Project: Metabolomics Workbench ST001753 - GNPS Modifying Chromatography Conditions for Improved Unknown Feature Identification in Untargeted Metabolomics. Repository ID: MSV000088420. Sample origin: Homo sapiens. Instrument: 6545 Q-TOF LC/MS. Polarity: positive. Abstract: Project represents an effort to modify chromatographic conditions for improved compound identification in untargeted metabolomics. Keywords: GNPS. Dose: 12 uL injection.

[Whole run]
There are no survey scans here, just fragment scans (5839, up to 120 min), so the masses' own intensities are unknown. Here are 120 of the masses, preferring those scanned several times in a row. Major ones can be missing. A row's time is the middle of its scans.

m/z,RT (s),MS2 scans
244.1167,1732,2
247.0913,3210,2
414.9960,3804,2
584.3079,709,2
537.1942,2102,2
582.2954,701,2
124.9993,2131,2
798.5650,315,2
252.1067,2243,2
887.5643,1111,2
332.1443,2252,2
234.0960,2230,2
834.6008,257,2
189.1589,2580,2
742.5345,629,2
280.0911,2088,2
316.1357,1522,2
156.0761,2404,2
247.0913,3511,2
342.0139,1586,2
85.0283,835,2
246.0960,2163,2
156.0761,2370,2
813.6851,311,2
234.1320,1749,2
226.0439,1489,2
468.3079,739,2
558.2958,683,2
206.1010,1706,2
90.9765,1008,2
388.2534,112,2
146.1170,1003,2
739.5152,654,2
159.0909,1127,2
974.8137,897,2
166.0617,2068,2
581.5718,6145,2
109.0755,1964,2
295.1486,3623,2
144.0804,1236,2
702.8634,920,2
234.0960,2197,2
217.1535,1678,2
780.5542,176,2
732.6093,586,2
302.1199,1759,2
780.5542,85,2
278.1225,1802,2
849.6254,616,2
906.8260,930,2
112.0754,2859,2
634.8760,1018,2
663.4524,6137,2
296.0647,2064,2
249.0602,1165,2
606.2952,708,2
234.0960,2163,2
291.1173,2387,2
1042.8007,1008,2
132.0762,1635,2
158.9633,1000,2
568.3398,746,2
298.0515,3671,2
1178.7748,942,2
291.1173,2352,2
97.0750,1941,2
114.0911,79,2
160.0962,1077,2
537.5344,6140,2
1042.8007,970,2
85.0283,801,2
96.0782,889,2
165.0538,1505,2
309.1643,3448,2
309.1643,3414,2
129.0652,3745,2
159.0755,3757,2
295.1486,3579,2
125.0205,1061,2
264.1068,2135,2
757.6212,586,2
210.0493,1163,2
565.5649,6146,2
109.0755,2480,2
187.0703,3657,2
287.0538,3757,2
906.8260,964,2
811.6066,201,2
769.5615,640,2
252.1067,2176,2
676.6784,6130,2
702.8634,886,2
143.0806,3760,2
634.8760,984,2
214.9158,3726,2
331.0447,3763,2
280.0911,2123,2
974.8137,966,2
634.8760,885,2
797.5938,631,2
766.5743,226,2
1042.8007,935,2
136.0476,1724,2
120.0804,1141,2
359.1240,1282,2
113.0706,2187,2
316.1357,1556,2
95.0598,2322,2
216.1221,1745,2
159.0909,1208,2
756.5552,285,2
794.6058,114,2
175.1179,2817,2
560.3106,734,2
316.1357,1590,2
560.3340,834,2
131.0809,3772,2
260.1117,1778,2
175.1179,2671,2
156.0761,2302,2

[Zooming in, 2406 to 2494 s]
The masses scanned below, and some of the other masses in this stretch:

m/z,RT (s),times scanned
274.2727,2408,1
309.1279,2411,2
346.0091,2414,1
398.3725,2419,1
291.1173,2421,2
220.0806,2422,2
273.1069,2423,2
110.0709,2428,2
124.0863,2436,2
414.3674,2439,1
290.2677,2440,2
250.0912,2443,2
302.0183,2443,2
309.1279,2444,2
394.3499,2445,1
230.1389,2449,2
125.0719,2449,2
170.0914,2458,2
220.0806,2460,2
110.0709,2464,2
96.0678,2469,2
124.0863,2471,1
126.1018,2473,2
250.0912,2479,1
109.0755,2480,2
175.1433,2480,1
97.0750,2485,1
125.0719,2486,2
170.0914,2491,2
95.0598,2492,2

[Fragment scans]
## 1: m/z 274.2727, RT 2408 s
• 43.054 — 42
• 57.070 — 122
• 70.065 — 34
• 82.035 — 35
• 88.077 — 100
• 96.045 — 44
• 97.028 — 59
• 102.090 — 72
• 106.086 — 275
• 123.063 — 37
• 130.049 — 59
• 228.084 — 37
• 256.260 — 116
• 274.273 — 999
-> [M+H]+ of C16H35NO2; a weak lead is Lauryldiethanolamine, CCCCCCCCCCCCN(CCO)CCO or something close to it.

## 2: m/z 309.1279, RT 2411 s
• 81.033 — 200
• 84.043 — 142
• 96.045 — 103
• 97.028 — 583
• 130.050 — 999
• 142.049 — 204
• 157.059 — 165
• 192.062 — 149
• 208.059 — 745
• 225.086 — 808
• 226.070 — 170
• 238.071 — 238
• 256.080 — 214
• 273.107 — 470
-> Ion C11H21N2O8+, likely [M+H]+ of C11H20N2O8; structure open. Likely class: Carboxylic acids and derivatives.
Peaks: m/z 81.033 C5H5O+ | m/z 84.043 C4H6NO+ | m/z 96.045 C5H6NO+ | m/z 97.028 C5H5O2+ | m/z 130.050 C5H8NO3+ (loss of C6H13NO5) | m/z 142.049 C6H8NO3+ (loss of C5H13NO5) | m/z 157.059 C6H9N2O3+ (loss of C5H12O5) | m/z 208.059 C10H10NO4+ | m/z 225.086 C10H13N2O4+ | m/z 226.070 C10H12NO5+ | m/z 238.071 C11H12NO5+ | m/z 256.080 C11H14NO6+ (loss of 2 H2O + NH3) | m/z 273.107 C11H17N2O6+ (loss of 2 H2O)
Structure candidates for C11H20N2O8 [M+H]+, most likely first: NC(=O)CCC(NCC(=O)C(O)C(O)C(O)CO)C(=O)O, p=45% | NC(=O)CCC(NC(C=O)C(O)C(O)C(O)CO)C(=O)O (in silico), p=3% | other, p=52%

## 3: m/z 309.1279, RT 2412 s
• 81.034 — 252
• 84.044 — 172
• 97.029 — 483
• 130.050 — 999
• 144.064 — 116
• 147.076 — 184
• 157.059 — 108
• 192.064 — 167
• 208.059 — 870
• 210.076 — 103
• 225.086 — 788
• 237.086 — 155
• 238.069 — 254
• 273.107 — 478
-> Ion C11H21N2O8+, likely [M+H]+ of C11H20N2O8; structure open. Likely class: Carboxylic acids and derivatives.
Peaks: m/z 81.034 C5H5O+ | m/z 84.044 C4H6NO+ | m/z 97.029 C5H5O2+ | m/z 130.050 C5H8NO3+ (loss of C6H13NO5) | m/z 147.076 C5H11N2O3+ (loss of C6H10O5) | m/z 192.064 C10H10NO3+ | m/z 208.059 C10H10NO4+ | m/z 210.076 C10H12NO4+ | m/z 225.086 C10H13N2O4+ | m/z 237.086 C11H13N2O4+ | m/z 273.107 C11H17N2O6+ (loss of 2 H2O)
Structure candidates for C11H20N2O8 [M+H]+, most likely first: NC(=O)CCC(NCC(=O)C(O)C(O)C(O)CO)C(=O)O, p=45% | NC(=O)CCC(NC(C=O)C(O)C(O)C(O)CO)C(=O)O (in silico), p=3% | other, p=52%

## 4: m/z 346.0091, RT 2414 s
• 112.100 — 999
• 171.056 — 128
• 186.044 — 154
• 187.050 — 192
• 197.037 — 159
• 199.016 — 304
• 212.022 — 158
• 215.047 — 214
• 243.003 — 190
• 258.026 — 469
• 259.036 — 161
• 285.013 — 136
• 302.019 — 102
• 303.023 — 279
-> Losses from the precursor: CO2 to 302.019. Formula: undetermined. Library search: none.

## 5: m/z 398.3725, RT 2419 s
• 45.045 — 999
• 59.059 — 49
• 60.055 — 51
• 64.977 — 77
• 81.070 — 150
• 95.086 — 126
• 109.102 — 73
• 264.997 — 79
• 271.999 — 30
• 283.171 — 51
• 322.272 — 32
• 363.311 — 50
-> Candidate ion formulas, none certain: C23H48N3O2+ 0.53. The first would be C23H47N3O2 as [M+H]+. If C23H48N3O2+: peaks explained: 109.102 C8H13+, 95.086 C7H11+, 81.070 C6H9+. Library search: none.

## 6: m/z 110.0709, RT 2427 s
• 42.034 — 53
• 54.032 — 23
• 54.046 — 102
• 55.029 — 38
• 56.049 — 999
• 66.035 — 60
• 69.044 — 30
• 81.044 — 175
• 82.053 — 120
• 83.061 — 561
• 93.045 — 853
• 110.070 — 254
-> Ion C5H8N3+, likely [M+H]+ of C5H7N3; structure open.
Peaks: m/z 42.034 C2H4N+ (loss of C3H4N2) | m/z 56.049 C3H6N+ (loss of C2H2N2) | m/z 66.035 C4H4N+ (loss of CH4N2) | m/z 81.044 C4H5N2+ (loss of CH3N) | m/z 83.061 C4H7N2+ (loss of HCN) | m/z 93.045 C5H5N2+ (loss of NH3) | m/z 110.070 C5H8N3+ precursor
Structure candidates for C5H7N3 [M+H]+, most likely first: 2-(1H-imidazol-5-yl)ethenamine, NC=Cc1cnc[nH]1, p=7% | 3,4-diaminopyridine, N=c1cc[nH]cc1N, p=4% | other, p=89%

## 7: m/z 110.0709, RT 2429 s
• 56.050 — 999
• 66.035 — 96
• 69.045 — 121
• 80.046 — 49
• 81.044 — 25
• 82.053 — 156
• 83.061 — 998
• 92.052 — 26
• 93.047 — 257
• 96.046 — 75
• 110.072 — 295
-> Ion C5H8N3+, likely [M+H]+ of C5H7N3; structure open.
Peaks: m/z 56.050 C3H6N+ (loss of C2H2N2) | m/z 69.045 C3H5N2+ (loss of C2H3N) | m/z 83.061 C4H7N2+ (loss of HCN) | m/z 110.072 C5H8N3+ precursor
Structure candidates for C5H7N3 [M+H]+, most likely first: 2-(1H-imidazol-5-yl)ethenamine, NC=Cc1cnc[nH]1, p=7% | 3,4-diaminopyridine, N=c1cc[nH]cc1N, p=6% | 5-ethenyl-1H-imidazol-4-amine, C=Cc1[nH]cnc1N, p=3% | other, p=84%

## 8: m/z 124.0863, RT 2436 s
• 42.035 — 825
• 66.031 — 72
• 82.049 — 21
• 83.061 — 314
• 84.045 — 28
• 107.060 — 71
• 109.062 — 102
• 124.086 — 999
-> Composition C6H10N3+; not identified further.
Peaks: m/z 42.035 C2H4N+ (loss of C4H6N2) | m/z 83.061 C4H7N2+ (loss of C2H3N) | m/z 107.060 C6H7N2+ (loss of NH3) | m/z 124.086 C6H10N3+ precursor

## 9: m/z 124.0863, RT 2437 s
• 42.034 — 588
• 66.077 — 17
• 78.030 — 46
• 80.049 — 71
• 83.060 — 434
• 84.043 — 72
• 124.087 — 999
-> Composition C6H10N3+; not identified further.
Peaks: m/z 42.034 C2H4N+ (loss of C4H6N2) | m/z 80.049 C5H6N+ (loss of CH4N2) | m/z 83.060 C4H7N2+ (loss of C2H3N) | m/z 124.087 C6H10N3+ precursor

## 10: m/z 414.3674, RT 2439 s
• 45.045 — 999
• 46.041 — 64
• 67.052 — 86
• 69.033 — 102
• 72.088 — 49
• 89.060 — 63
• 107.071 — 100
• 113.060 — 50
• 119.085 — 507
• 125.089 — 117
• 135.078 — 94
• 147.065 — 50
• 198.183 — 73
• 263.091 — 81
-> Low-mass fragments fit 119.085 C9H11+, 89.060 C4H9O2+. Candidate ion formulas, none certain: C23H48N3O3+ 0.32. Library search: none.

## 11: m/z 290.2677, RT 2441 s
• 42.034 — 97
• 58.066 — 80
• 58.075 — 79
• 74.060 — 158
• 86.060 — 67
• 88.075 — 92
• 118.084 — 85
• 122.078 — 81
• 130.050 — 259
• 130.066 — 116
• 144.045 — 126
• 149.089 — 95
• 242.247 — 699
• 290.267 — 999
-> Composition C16H36NO3+; not identified further.
Peaks: m/z 42.034 C2H4N+ | m/z 58.066 C3H8N+ | m/z 74.060 C3H8NO+ | m/z 86.060 C4H8NO+ | m/z 88.075 C4H10NO+ | m/z 242.247 C15H32NO+ (loss of CH4O2) | m/z 290.267 C16H36NO3+ precursor

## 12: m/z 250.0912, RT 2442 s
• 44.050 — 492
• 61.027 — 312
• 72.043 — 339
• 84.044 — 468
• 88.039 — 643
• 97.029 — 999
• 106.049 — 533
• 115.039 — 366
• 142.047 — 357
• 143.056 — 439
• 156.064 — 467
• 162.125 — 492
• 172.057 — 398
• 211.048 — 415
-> Ion formula probably C9H16NO7+.
Peaks: m/z 44.050 C2H6N+ | m/z 72.043 C3H6NO+ (loss of C6H10O6) | m/z 84.044 C4H6NO+ (loss of C5H10O6) | m/z 88.039 C3H6NO2+ (loss of C6H10O5) | m/z 97.029 C5H5O2+ (loss of C4H11NO5) | m/z 106.049 C3H8NO3+ (loss of C6H8O4) | m/z 115.039 C5H7O3+ (loss of C4H9NO4)

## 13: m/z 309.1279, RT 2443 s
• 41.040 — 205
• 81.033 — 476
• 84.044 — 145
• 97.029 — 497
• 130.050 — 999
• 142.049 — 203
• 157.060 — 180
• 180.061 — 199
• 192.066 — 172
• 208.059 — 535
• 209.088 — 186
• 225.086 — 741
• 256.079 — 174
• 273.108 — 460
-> Ion C11H21N2O8+, likely [M+H]+ of C11H20N2O8; structure open. Likely class: Carboxylic acids and derivatives.
Peaks: m/z 41.040 C3H5+ | m/z 81.033 C5H5O+ | m/z 84.044 C4H6NO+ | m/z 97.029 C5H5O2+ | m/z 130.050 C5H8NO3+ (loss of C6H13NO5) | m/z 142.049 C6H8NO3+ (loss of C5H13NO5) | m/z 157.060 C6H9N2O3+ (loss of C5H12O5) | m/z 192.066 C10H10NO3+ | m/z 208.059 C10H10NO4+ | m/z 225.086 C10H13N2O4+ | m/z 256.079 C11H14NO6+ (loss of 2 H2O + NH3) | m/z 273.108 C11H17N2O6+ (loss of 2 H2O)
Structure candidates for C11H20N2O8 [M+H]+, most likely first: NC(=O)CCC(NCC(=O)C(O)C(O)C(O)CO)C(=O)O, p=45% | NC(=O)CCC(NC(C=O)C(O)C(O)C(O)CO)C(=O)O (in silico), p=3% | other, p=52%

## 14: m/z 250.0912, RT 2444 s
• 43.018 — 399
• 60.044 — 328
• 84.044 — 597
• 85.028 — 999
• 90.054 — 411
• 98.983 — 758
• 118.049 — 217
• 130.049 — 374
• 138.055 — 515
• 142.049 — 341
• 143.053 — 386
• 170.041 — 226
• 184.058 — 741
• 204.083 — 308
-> Composition C9H16NO7+; not identified further.
Peaks: m/z 43.018 C2H3O+ | m/z 60.044 C2H6NO+ (loss of C7H10O6) | m/z 84.044 C4H6NO+ (loss of C5H10O6) | m/z 85.028 C4H5O2+ (loss of C5H11NO5) | m/z 90.054 C3H8NO2+ (loss of C6H8O5) | m/z 118.049 C4H8NO3+ (loss of C5H8O4) | m/z 130.049 C5H8NO3+ (loss of C4H8O4) | m/z 138.055 C7H8NO2+ | m/z 142.049 C6H8NO3+ (loss of C3H8O4)

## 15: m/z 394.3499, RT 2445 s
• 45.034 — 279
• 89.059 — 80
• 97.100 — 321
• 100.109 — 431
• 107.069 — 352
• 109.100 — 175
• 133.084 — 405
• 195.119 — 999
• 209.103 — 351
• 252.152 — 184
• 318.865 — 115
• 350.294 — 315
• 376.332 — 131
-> Ion formula probably C21H48NO5+. This spectrum alone may not be enough to confirm it. Much of the strong signal is not assigned to this ion.

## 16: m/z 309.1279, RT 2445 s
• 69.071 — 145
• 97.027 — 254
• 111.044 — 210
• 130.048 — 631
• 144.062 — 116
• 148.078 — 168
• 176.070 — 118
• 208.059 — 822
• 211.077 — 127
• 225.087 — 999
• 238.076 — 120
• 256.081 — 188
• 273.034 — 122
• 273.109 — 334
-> Ion C11H21N2O8+, likely [M+H]+ of C11H20N2O8; structure open. Likely class: Carboxylic acids and derivatives.
Peaks: m/z 111.044 C6H7O2+ (loss of C5H14N2O6) | m/z 176.070 C10H10NO2+ | m/z 208.059 C10H10NO4+ | m/z 225.087 C10H13N2O4+ | m/z 256.081 C11H14NO6+ (loss of 2 H2O + NH3) | m/z 273.109 C11H17N2O6+ (loss of 2 H2O)
Structure candidates for C11H20N2O8 [M+H]+, most likely first: NC(=O)CCC(NCC(=O)C(O)C(O)C(O)CO)C(=O)O, p=45% | NC(=O)CCC(NC(C=O)C(O)C(O)C(O)CO)C(=O)O (in silico), p=3% | other, p=52%

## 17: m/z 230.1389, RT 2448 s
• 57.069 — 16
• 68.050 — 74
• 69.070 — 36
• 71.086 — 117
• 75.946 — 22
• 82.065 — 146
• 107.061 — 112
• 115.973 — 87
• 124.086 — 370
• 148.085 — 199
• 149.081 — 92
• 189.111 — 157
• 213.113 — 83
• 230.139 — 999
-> Composition C12H16N5+; not identified further. Likely class: Diazines.
Peaks: m/z 57.069 C4H9+ (loss of C8H7N5) | m/z 68.050 C4H6N+ (loss of C8H10N4) | m/z 69.070 C5H9+ (loss of C7H7N5) | m/z 71.086 C5H11+ (loss of C7H5N5) | m/z 82.065 C5H8N+ (loss of C7H8N4) | m/z 107.061 C6H7N2+ (loss of C6H9N3) | m/z 124.086 C6H10N3+ (loss of C6H6N2) | m/z 213.113 C12H13N4+ (loss of NH3) | m/z 230.139 C12H16N5+ precursor

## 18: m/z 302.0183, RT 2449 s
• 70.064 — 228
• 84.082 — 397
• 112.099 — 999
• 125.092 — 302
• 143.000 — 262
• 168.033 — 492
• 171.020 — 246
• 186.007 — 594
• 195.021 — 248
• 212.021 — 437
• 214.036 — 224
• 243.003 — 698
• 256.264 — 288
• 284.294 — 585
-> Low-mass fragments fit 70.064 C4H8N+. Often a marker: 70.064 (proline immonium); isomers are possible. Formula: undetermined. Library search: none.

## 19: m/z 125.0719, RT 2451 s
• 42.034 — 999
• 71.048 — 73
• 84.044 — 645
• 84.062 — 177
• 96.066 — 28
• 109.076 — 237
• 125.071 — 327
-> Composition C6H9N2O+; not identified further.
Peaks: m/z 42.034 C2H4N+ (loss of C4H5NO) | m/z 71.048 C4H7O+ (loss of C2H2N2) | m/z 84.044 C4H6NO+ (loss of C2H3N) | m/z 125.071 C6H9N2O+ precursor

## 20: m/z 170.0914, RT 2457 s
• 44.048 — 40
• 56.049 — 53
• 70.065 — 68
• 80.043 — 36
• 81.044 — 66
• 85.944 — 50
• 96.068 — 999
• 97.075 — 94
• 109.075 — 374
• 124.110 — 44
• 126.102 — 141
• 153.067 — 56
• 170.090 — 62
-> Level 3: C7H11N3O2 | [M+H]+ | 3-methylhistidine or isomer | Cn1cncc1CC(N)C(=O)O The isomer 1-Methyl-L-histidine (Cn1cnc(CC(N)C(=O)O)c1) fits about as well. Compound class: Organic acids and derivatives > Carboxylic acids and derivatives.
Peaks: m/z 56.049 C3H6N+ (loss of C4H6N2O2) | m/z 81.044 C4H5N2+ (loss of C3H7NO2) | m/z 97.075 C5H9N2+ (loss of C2H3NO2) | m/z 109.075 C6H9N2+ (loss of CH3NO2) | m/z 126.102 C6H12N3+ (loss of CO2) | m/z 153.067 C7H9N2O2+ (loss of NH3)

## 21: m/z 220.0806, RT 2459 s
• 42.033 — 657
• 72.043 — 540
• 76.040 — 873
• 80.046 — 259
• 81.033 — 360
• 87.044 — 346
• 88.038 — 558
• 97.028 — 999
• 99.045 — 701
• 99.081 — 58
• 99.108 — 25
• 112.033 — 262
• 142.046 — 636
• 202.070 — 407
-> Composition C8H14NO6+; not identified further.
Peaks: m/z 42.033 C2H4N+ (loss of C6H10O6) | m/z 76.040 C2H6NO2+ (loss of C6H8O4) | m/z 81.033 C5H5O+ (loss of C3H9NO5) | m/z 87.044 C4H7O2+ (loss of C4H7NO4) | m/z 97.028 C5H5O2+ (loss of C3H9NO4) | m/z 99.081 C6H11O+ (loss of C2H3NO5) | m/z 202.070 C8H12NO5+ (loss of H2O)
Structure candidates, most likely first: CC1=NC2C(O)OC(CO)C(O)C2OO1 as [M+H]+, p=25% | NC(=O)C1OCOC2C(CO)OCOC12 as [M+H]+, p=15% | NCC(=O)OC(C=O)C(O)C(O)C(O)CO as [M+H-H2O]+, p=4% | other, p=56%

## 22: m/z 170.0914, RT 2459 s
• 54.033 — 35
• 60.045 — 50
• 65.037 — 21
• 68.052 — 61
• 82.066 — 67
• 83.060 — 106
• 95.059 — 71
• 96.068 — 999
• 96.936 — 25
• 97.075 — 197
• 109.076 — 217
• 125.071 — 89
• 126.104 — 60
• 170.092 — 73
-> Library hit: 3-methylhistidine; C7H11N3O2; [M+H]+; Cn1cncc1CC(N)C(=O)O. Isomers are not excluded. Compound class: Carboxylic acids and derivatives.
Peaks: m/z 83.060 C4H7N2+ (piece *c1cncn1C) | m/z 95.059 C5H7N2+ (piece *Cc1cncn1C) | m/z 97.075 C5H9N2+ (piece *Cc1cncn1C) | m/z 109.076 C6H9N2+ (loss of CH3NO2) | m/z 125.071 C6H9N2O+ (loss of CH3NO) | m/z 126.104 C6H12N3+ (loss of CO2) | m/z 170.092 C7H12N3O2+ precursor

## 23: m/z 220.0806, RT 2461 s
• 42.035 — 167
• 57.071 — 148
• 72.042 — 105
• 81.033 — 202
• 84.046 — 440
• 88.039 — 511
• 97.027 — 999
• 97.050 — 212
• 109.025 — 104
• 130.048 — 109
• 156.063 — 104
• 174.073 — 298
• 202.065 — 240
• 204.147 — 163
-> Ion C8H14NO6+, likely [M+H]+ of C8H13NO6; structure open.

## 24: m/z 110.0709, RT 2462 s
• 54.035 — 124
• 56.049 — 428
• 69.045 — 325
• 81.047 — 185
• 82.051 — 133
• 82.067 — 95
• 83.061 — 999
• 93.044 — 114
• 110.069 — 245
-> Composition C5H8N3+; not identified further.
Peaks: m/z 54.035 C3H4N+ (loss of C2H4N2) | m/z 56.049 C3H6N+ (loss of C2H2N2) | m/z 69.045 C3H5N2+ (loss of C2H3N) | m/z 83.061 C4H7N2+ (loss of HCN) | m/z 93.044 C5H5N2+ (loss of NH3)

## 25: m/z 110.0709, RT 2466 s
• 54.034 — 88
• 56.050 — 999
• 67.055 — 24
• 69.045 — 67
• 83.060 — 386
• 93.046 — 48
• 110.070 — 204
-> Ion C5H8N3+, likely [M+H]+ of C5H7N3; structure open.
Peaks: m/z 54.034 C3H4N+ (loss of C2H4N2) | m/z 56.050 C3H6N+ (loss of C2H2N2) | m/z 69.045 C3H5N2+ (loss of C2H3N) | m/z 83.060 C4H7N2+ (loss of HCN) | m/z 110.070 C5H8N3+ precursor
Structure candidates for C5H7N3 [M+H]+, most likely first: 2-(1H-imidazol-5-yl)ethenamine, NC=Cc1cnc[nH]1, p=7% | 3,4-diaminopyridine, N=c1cc[nH]cc1N, p=6% | 5-ethenyl-1H-imidazol-4-amine, C=Cc1[nH]cnc1N, p=3% | other, p=84%

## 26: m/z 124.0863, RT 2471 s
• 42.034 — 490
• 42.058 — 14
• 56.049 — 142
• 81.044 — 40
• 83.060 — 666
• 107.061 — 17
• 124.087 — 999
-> Composition C6H10N3+; not identified further.
Peaks: m/z 42.034 C2H4N+ (loss of C4H6N2) | m/z 56.049 C3H6N+ (loss of C3H4N2) | m/z 81.044 C4H5N2+ (loss of C2H5N) | m/z 83.060 C4H7N2+ (loss of C2H3N) | m/z 124.087 C6H10N3+ precursor

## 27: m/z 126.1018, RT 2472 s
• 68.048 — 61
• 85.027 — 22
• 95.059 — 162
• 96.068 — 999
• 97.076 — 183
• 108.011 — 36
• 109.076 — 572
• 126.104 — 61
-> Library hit: 3-methylhistamine; C6H11N3; [M+H]+; Cn1cncc1CCN. Stereochemistry is not determined. Compound class: Organoheterocyclic compounds > Azoles.
Peaks: m/z 95.059 C5H7N2+ (loss of CH5N) | m/z 97.076 C5H9N2+ (loss of CH3N) | m/z 109.076 C6H9N2+ (loss of NH3)

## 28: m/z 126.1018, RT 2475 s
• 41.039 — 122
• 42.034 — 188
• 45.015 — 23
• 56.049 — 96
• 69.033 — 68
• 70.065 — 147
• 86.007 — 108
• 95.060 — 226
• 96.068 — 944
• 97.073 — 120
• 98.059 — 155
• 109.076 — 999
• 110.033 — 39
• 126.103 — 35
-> Level 3: C6H11N3 | [M+H]+ | 3-methylhistamine or isomer | C(N)Cc1cncn1C. Compound class: Azoles.
Peaks: m/z 41.039 C3H5+ (loss of C3H7N3) | m/z 42.034 C2H4N+ (loss of C4H8N2) | m/z 56.049 C3H6N+ (loss of C3H6N2) | m/z 70.065 C4H8N+ (loss of C2H4N2) | m/z 95.060 C5H7N2+ (loss of CH5N) | m/z 109.076 C6H9N2+ (loss of NH3) | m/z 126.103 C6H12N3+ precursor

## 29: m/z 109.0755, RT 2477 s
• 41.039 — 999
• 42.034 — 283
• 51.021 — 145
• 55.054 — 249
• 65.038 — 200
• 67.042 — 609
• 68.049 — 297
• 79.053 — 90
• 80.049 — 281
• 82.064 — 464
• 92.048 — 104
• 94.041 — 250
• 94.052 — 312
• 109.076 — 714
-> Composition C6H9N2+; not identified further.
Peaks: m/z 41.039 C3H5+ (loss of C3H4N2) | m/z 42.034 C2H4N+ (loss of C4H5N) | m/z 55.054 C4H7+ (loss of C2H2N2) | m/z 65.038 C5H5+ (loss of CH4N2) | m/z 68.049 C4H6N+ (loss of C2H3N) | m/z 80.049 C5H6N+ (loss of CH3N) | m/z 82.064 C5H8N+ (loss of HCN) | m/z 94.052 C5H6N2+• | m/z 109.076 C6H9N2+ precursor

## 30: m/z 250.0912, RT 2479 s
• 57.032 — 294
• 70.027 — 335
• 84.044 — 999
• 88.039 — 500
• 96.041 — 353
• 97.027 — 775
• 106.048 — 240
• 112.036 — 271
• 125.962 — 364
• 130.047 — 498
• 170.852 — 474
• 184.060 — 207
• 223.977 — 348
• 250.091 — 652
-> Composition C9H16NO7+; not identified further. This scan alone may not settle the call.

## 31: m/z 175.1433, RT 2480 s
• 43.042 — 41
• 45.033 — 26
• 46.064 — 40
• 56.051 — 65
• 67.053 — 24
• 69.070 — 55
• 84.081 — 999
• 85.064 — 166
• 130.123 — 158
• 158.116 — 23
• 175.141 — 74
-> N6,N6-Dimethyllysine, C8H18N2O2, [M+H]+, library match (level 2). SMILES CN(C)CCCCC(N)C(=O)O Regioisomers cannot be ruled out by MS2. (Carboxylic acids and derivatives).
Peaks: m/z 46.064 C2H8N+ (loss of C6H11NO2) | m/z 56.051 C3H6N+ (loss of C5H13NO2) | m/z 84.081 C5H10N+ (loss of C3H9NO2) | m/z 85.064 C5H9O+ (loss of C3H10N2O) | m/z 130.123 C7H16NO+ (loss of CH3NO)

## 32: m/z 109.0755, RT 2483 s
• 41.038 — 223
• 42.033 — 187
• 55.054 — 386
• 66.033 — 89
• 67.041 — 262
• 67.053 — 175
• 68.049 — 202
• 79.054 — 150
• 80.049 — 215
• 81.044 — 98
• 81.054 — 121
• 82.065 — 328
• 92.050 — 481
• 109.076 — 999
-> Composition C6H9N2+; not identified further.
Peaks: m/z 41.038 C3H5+ (loss of C3H4N2) | m/z 42.033 C2H4N+ (loss of C4H5N) | m/z 55.054 C4H7+ (loss of C2H2N2) | m/z 66.033 C4H4N+ (loss of C2H5N) | m/z 67.053 C5H7+ (loss of CH2N2) | m/z 68.049 C4H6N+ (loss of C2H3N) | m/z 80.049 C5H6N+ (loss of CH3N) | m/z 81.044 C4H5N2+ (loss of C2H4) | m/z 82.065 C5H8N+ (loss of HCN) | m/z 92.050 C6H6N+ (loss of NH3) | m/z 109.076 C6H9N2+ precursor

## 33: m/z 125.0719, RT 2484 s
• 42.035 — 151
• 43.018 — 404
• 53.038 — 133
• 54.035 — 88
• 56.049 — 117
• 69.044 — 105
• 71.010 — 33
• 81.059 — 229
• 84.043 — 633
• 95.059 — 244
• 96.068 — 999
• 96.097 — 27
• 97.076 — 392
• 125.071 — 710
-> Composition C6H9N2O+; not identified further.
Peaks: m/z 42.035 C2H4N+ (loss of C4H5NO) | m/z 43.018 C2H3O+ (loss of C4H6N2) | m/z 53.038 C4H5+ (loss of C2H4N2O) | m/z 54.035 C3H4N+ (loss of C3H5NO) | m/z 56.049 C3H6N+ (loss of C3H3NO) | m/z 69.044 C3H5N2+ (loss of C3H4O) | m/z 84.043 C4H6NO+ (loss of C2H3N) | m/z 97.076 C5H9N2+ (loss of CO) | m/z 125.071 C6H9N2O+ precursor

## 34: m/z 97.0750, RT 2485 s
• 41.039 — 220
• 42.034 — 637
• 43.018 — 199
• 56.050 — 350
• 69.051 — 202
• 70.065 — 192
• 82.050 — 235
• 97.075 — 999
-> Composition C5H9N2+; not identified further.
Peaks: m/z 41.039 C3H5+ (loss of C2H4N2) | m/z 42.034 C2H4N+ (loss of C3H5N) | m/z 56.050 C3H6N+ (loss of C2H3N) | m/z 70.065 C4H8N+ (loss of HCN) | m/z 97.075 C5H9N2+ precursor

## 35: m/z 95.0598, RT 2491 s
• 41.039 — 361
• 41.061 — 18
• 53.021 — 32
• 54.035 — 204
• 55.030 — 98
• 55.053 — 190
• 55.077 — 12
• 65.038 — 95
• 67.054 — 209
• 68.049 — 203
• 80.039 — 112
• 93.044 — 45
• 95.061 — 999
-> Composition C5H7N2+; not identified further. This scan alone may not settle the call.
Peaks: m/z 41.039 C3H5+ (loss of C2H2N2) | m/z 54.035 C3H4N+ (loss of C2H3N) | m/z 55.030 C2H3N2+ (loss of C3H4) | m/z 55.053 C4H7+ (loss of CN2) | m/z 68.049 C4H6N+ (loss of HCN) | m/z 95.061 C5H7N2+ precursor

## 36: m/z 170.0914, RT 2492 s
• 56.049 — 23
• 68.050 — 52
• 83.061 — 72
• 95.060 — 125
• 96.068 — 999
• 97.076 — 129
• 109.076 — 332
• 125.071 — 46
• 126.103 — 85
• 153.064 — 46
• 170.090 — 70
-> Putatively 3-methylhistidine (C7H11N3O2, [M+H]+): Cn1cncc1CC(N)C(=O)O. Belongs to Organic acids and derivatives / Carboxylic acids and derivatives.
Peaks: m/z 68.050 C4H6N+ (loss of C3H6N2O2) | m/z 83.061 C4H7N2+ (piece *c1cncn1C) | m/z 95.060 C5H7N2+ (piece *Cc1cncn1C) | m/z 97.076 C5H9N2+ (piece *Cc1cncn1C) | m/z 109.076 C6H9N2+ (loss of CH3NO2) | m/z 125.071 C6H9N2O+ (loss of CH3NO) | m/z 126.103 C6H12N3+ (loss of CO2) | m/z 170.090 C7H12N3O2+ precursor

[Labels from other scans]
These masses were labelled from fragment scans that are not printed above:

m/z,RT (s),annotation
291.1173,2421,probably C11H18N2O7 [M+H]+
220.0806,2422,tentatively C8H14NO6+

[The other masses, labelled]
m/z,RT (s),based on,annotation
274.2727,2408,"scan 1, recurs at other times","tentatively Lauryldiethanolamine or an isomer, C16H35NO2 [M+H]+, usually a lab contaminant (perhaps background, or a peak's tail)"
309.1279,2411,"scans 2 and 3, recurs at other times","probably C11H20N2O8 [M+H]+ (perhaps background, or a peak's tail)"
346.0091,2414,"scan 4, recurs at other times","not assigned (perhaps background, or a peak's tail)"
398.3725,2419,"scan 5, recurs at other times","not assigned (perhaps background, or a peak's tail)"
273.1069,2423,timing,probably [M+H-H2O]+ of the molecule that gives 291.1173 (C11H18N2O7)
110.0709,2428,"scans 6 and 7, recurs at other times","probably C5H7N3 [M+H]+ (perhaps background, or a peak's tail)"
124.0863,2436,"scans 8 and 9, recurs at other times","C6H10N3+ (perhaps background, or a peak's tail)"
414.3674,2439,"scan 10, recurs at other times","not assigned (perhaps background, or a peak's tail)"
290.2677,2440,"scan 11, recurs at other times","C16H36NO3+ (perhaps background, or a peak's tail)"
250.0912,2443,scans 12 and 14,tentatively C9H16NO7+
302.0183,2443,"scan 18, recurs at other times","not assigned (perhaps background, or a peak's tail)"
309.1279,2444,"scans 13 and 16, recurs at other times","probably C11H20N2O8 [M+H]+ (perhaps background, or a peak's tail)"
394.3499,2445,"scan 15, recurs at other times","tentatively C21H48NO5+ (the spectrum may be mixed) (perhaps background, or a peak's tail)"
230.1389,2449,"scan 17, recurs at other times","C12H16N5+ (perhaps background, or a peak's tail)"
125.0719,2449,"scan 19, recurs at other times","C6H9N2O+ (perhaps background, or a peak's tail)"
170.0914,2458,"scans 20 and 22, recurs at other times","putatively 3-methylhistidine, C7H11N3O2 [M+H]+ (perhaps background, or a peak's tail)"
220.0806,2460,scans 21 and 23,probably C8H13NO6 [M+H]+
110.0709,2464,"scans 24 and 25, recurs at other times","probably C5H7N3 [M+H]+ (perhaps background, or a peak's tail)"
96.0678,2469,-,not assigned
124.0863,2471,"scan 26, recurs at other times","C6H10N3+ (perhaps background, or a peak's tail)"
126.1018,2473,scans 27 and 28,"putatively 3-methylhistamine, C6H11N3 [M+H]+"
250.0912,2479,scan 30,probably C9H16NO7+
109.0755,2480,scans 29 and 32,C6H9N2+
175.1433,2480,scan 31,"putatively N6,N6-Dimethyllysine, C8H18N2O2 [M+H]+"
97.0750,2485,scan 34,C5H9N2+
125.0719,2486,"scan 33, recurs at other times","C6H9N2O+ (perhaps background, or a peak's tail)"
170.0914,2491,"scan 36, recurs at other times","putatively 3-methylhistidine, C7H11N3O2 [M+H]+ (perhaps background, or a peak's tail)"
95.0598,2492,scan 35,probably C5H7N2+

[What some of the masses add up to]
- At 2421 s, 2 masses probably come from one molecule, C11H18N2O7: 291.1173 [M+H]+ and 273.1069 [M+H-H2O]+.